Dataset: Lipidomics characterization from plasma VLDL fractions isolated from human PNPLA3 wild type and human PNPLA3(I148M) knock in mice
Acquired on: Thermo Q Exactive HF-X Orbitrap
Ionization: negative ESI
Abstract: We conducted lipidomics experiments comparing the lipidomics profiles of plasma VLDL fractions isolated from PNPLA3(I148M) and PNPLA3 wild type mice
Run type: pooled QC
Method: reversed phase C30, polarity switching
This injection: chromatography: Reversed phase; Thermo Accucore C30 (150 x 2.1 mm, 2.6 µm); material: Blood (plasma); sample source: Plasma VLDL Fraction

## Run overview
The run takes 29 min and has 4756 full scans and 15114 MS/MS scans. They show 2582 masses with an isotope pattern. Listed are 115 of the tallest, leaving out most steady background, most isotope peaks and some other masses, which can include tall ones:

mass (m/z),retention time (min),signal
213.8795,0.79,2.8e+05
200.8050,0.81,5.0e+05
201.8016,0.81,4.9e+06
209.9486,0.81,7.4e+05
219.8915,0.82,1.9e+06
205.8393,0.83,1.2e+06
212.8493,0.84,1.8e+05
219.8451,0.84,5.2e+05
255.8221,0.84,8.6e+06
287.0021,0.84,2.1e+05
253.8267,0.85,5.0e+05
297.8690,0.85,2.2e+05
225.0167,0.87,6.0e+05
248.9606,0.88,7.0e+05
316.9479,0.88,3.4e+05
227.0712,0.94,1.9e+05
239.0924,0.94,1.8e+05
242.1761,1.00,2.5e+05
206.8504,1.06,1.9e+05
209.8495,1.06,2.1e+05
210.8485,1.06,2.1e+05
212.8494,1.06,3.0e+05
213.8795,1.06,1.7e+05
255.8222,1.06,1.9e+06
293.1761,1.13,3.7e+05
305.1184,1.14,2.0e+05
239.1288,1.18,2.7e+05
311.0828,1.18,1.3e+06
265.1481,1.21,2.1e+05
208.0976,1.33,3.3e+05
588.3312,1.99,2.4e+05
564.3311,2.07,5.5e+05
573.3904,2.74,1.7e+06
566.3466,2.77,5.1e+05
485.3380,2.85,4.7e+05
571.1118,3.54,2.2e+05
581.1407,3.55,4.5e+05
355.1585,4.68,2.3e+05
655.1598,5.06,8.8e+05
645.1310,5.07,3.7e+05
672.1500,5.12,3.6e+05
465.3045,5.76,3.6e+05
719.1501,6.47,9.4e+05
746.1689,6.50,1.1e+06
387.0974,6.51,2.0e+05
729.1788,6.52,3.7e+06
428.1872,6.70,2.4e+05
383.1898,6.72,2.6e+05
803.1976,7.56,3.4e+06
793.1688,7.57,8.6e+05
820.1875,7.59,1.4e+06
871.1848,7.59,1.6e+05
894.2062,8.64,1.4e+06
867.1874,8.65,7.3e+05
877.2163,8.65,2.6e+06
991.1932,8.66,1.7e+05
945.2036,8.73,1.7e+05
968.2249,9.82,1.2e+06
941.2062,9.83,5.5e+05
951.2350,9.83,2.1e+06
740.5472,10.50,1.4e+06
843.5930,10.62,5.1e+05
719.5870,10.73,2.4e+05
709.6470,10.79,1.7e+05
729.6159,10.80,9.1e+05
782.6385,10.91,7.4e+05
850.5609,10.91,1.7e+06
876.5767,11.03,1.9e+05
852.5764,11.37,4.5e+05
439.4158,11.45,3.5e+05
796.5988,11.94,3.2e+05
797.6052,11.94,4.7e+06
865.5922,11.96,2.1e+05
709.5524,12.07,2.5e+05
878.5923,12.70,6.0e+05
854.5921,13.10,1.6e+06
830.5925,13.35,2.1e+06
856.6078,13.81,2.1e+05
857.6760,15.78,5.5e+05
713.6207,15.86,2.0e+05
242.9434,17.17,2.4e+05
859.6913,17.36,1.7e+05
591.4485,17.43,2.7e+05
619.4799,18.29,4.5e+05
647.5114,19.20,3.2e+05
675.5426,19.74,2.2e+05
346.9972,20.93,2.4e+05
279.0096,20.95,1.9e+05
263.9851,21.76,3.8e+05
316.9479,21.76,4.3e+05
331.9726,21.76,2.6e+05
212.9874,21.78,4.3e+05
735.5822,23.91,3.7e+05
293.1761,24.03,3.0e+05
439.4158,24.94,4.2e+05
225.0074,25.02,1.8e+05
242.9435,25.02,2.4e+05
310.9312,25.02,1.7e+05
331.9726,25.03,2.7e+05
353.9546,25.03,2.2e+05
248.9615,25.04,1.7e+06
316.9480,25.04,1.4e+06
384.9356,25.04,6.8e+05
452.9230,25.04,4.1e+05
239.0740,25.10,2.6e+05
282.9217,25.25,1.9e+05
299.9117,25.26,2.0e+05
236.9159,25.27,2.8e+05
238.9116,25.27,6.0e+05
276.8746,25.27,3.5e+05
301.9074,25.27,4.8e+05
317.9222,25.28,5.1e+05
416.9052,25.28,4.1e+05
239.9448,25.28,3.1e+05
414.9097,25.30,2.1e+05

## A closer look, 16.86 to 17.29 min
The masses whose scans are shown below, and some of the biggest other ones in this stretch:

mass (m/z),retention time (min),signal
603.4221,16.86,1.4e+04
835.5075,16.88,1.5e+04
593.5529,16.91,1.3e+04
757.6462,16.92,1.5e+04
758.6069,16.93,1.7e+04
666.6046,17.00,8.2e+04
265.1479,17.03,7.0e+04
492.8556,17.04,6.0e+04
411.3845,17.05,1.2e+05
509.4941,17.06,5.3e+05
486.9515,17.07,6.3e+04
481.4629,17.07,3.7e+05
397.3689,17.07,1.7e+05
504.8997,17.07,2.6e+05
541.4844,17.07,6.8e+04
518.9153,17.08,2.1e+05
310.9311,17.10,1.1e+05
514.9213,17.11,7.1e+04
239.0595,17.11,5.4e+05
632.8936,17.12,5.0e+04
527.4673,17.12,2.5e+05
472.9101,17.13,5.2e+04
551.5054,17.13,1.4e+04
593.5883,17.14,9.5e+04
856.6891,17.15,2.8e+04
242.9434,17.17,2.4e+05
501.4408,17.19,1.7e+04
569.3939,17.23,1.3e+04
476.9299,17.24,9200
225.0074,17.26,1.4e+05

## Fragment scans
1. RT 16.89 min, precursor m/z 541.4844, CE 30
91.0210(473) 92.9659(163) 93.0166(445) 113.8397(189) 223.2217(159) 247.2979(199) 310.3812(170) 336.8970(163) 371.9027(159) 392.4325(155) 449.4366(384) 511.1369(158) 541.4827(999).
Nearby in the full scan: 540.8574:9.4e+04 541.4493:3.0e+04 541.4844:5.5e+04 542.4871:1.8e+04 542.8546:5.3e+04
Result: The ion is C33H65O5-. Another ion of the same compound would help confirm this. Some main peaks are unassigned, so the spectrum may be mixed.

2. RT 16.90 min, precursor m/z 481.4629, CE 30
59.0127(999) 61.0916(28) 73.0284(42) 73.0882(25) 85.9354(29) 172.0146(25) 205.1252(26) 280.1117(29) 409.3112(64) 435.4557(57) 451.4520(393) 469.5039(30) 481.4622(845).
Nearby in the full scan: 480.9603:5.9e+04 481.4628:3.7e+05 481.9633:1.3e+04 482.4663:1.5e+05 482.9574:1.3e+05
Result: The ion is C31H61O3-.

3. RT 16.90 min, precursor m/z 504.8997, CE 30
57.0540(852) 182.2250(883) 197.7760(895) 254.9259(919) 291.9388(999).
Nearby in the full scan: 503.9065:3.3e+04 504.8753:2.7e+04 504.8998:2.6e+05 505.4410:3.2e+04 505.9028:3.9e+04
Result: Reads as inorganic or metal-containing ion.

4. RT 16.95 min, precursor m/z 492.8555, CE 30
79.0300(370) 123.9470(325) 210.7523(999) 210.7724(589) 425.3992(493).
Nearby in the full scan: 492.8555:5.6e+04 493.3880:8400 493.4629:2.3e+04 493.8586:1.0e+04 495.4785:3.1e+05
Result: Reads as inorganic or metal-containing ion.

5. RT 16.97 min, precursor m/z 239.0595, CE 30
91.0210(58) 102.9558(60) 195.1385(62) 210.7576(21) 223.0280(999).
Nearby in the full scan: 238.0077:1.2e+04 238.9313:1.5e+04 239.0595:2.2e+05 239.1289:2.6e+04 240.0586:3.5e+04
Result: Tentative formulas, best first: C8H15O6S-, score 0.63; C11H12ClN2O2-, score 0.23. The first would be C8H16O6S as [M-H]-.

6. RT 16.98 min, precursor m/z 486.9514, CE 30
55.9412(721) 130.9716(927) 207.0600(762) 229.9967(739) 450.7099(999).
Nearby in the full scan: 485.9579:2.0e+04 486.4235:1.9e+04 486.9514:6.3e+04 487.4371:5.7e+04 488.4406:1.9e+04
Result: Reads as inorganic or metal-containing ion.

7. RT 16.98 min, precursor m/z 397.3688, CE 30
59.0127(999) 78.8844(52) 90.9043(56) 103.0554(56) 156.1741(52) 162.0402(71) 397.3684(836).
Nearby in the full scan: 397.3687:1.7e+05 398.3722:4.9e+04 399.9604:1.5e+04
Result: The ion is C25H49O3-. This scan alone may not settle the call.

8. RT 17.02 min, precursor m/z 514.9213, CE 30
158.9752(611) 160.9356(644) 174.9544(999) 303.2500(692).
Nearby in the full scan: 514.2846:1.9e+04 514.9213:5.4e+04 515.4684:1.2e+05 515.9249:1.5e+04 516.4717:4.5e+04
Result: Reads as inorganic or metal-containing ion.

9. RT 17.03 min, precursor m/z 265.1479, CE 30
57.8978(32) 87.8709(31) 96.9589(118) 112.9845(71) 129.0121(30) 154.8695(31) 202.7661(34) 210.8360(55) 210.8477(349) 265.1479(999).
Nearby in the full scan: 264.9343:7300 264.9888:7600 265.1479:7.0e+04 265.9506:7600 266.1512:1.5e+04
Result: The ion is C12H25O4S-. This scan alone may not settle the call.

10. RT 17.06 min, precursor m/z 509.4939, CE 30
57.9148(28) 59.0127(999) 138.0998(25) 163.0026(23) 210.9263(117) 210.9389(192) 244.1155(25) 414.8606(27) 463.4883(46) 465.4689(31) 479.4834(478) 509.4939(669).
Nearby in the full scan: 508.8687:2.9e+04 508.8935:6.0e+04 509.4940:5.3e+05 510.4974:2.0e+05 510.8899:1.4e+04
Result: Ion formula probably C33H65O3-.

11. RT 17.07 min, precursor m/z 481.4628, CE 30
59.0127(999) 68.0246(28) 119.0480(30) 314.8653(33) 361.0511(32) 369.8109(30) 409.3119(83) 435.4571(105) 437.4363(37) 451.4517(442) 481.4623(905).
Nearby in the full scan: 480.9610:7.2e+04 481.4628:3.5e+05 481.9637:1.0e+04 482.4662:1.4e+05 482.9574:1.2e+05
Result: The ion is C31H61O3-.

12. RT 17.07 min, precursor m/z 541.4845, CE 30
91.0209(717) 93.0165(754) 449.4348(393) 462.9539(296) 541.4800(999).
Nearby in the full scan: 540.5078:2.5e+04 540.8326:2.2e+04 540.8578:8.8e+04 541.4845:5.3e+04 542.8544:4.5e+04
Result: The ion is C33H65O5-. Another ion of the same compound would help confirm this. Some main peaks are unassigned, so the spectrum may be mixed.

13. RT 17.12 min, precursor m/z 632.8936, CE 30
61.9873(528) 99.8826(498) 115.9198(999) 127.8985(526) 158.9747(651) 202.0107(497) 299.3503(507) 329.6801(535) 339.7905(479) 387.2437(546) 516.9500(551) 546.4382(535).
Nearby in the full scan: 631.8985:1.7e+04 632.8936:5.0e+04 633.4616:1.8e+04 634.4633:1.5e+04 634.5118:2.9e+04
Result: Reads as inorganic or metal-containing ion.

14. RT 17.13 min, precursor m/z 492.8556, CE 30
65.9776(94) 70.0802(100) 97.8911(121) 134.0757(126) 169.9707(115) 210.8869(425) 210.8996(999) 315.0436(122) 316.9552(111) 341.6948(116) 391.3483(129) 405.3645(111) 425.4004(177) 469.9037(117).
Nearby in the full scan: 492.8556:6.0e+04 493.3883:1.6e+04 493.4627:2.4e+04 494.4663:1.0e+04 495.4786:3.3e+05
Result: Reads as inorganic or metal-containing ion.

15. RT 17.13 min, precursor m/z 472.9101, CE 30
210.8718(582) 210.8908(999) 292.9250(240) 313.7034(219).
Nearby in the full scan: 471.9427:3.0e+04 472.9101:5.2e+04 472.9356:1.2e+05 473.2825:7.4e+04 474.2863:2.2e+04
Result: Reads as inorganic or metal-containing ion. The spectrum may be mixed.

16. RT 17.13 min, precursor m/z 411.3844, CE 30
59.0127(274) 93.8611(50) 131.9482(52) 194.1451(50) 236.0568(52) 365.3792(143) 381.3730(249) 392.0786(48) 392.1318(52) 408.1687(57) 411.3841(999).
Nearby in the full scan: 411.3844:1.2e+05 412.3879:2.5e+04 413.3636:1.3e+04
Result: Precursor loses CH2O to 381.3730, CH2O2 to 365.3792.

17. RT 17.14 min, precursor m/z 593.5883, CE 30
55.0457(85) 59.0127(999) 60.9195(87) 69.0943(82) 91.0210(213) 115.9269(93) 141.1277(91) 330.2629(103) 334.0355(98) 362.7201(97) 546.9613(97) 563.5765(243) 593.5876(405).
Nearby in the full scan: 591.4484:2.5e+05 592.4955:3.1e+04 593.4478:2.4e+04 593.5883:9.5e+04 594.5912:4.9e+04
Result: Ion formula probably C39H77O3-.

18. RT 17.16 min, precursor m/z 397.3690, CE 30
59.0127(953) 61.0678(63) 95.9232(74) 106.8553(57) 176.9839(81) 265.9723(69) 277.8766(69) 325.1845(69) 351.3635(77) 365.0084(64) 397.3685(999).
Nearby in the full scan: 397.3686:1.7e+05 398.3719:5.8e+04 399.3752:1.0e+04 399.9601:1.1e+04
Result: The ion is C25H49O3-.

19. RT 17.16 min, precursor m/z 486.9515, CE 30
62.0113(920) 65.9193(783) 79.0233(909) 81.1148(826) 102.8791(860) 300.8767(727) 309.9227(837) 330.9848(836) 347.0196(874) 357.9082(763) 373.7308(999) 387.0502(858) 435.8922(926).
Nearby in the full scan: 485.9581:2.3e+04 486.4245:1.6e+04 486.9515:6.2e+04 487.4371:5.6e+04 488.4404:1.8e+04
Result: Reads as inorganic or metal-containing ion. The spectrum may be mixed.

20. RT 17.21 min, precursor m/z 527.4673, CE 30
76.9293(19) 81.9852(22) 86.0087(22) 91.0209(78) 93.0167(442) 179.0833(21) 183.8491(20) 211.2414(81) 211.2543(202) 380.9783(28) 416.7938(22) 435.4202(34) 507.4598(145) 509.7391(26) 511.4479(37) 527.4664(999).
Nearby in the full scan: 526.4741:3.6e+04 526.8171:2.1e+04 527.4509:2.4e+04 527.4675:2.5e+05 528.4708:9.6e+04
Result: Ion formula probably C32H63O5-. Another ion of the same compound would help confirm this.

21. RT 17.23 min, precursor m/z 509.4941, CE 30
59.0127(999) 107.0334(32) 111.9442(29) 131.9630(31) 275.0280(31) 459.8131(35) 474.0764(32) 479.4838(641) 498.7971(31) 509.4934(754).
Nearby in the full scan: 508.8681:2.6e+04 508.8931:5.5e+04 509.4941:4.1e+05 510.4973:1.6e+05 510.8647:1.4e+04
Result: Ion formula probably C33H65O3-.

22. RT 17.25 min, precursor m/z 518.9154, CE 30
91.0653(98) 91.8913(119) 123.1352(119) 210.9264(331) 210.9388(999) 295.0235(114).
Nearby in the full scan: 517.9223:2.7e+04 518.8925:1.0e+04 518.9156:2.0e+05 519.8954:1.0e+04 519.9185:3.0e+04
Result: Reads as inorganic or metal-containing ion.

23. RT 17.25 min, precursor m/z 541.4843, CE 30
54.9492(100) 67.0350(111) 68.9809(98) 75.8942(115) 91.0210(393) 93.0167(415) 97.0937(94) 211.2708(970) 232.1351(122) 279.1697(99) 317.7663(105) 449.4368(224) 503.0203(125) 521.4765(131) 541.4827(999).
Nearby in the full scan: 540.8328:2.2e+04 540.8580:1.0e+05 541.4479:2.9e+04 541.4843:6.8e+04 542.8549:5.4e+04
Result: The ion is C33H65O5-. Another ion of the same compound would help confirm this. Some main peaks are unassigned, so the spectrum may be mixed.

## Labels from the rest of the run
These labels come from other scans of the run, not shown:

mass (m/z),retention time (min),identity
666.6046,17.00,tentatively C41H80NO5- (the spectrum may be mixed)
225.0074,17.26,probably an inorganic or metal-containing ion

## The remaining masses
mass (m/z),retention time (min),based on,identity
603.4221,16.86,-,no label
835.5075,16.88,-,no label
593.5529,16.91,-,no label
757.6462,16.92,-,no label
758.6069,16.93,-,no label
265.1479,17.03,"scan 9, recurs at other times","probably C12H25O4S- (perhaps background, or a peak's tail)"
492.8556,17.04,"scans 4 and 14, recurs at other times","probably an inorganic or metal-containing ion (perhaps background, or a peak's tail)"
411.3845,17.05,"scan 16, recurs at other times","no label (perhaps background, or a peak's tail)"
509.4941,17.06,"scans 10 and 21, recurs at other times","tentatively C33H65O3- (perhaps background, or a peak's tail)"
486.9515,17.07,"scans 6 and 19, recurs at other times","probably an inorganic or metal-containing ion (perhaps background, or a peak's tail)"
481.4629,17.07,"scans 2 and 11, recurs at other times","probably C31H61O3- (perhaps background, or a peak's tail)"
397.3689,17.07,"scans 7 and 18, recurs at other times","probably C25H49O3- (perhaps background, or a peak's tail)"
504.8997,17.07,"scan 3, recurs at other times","probably an inorganic or metal-containing ion (perhaps background, or a peak's tail)"
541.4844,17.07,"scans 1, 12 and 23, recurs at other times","probably C33H65O5- (the spectrum may be mixed) (perhaps background, or a peak's tail)"
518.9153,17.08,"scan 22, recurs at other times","probably an inorganic or metal-containing ion (perhaps background, or a peak's tail)"
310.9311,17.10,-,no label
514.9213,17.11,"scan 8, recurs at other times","probably an inorganic or metal-containing ion (perhaps background, or a peak's tail)"
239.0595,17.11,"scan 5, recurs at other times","no label (perhaps background, or a peak's tail)"
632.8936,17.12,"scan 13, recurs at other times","probably an inorganic or metal-containing ion (perhaps background, or a peak's tail)"
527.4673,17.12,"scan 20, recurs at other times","tentatively C32H63O5- (perhaps background, or a peak's tail)"
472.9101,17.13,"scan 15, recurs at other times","probably an inorganic or metal-containing ion (perhaps background, or a peak's tail)"
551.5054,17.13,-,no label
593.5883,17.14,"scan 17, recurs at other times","tentatively C39H77O3- (perhaps background, or a peak's tail)"
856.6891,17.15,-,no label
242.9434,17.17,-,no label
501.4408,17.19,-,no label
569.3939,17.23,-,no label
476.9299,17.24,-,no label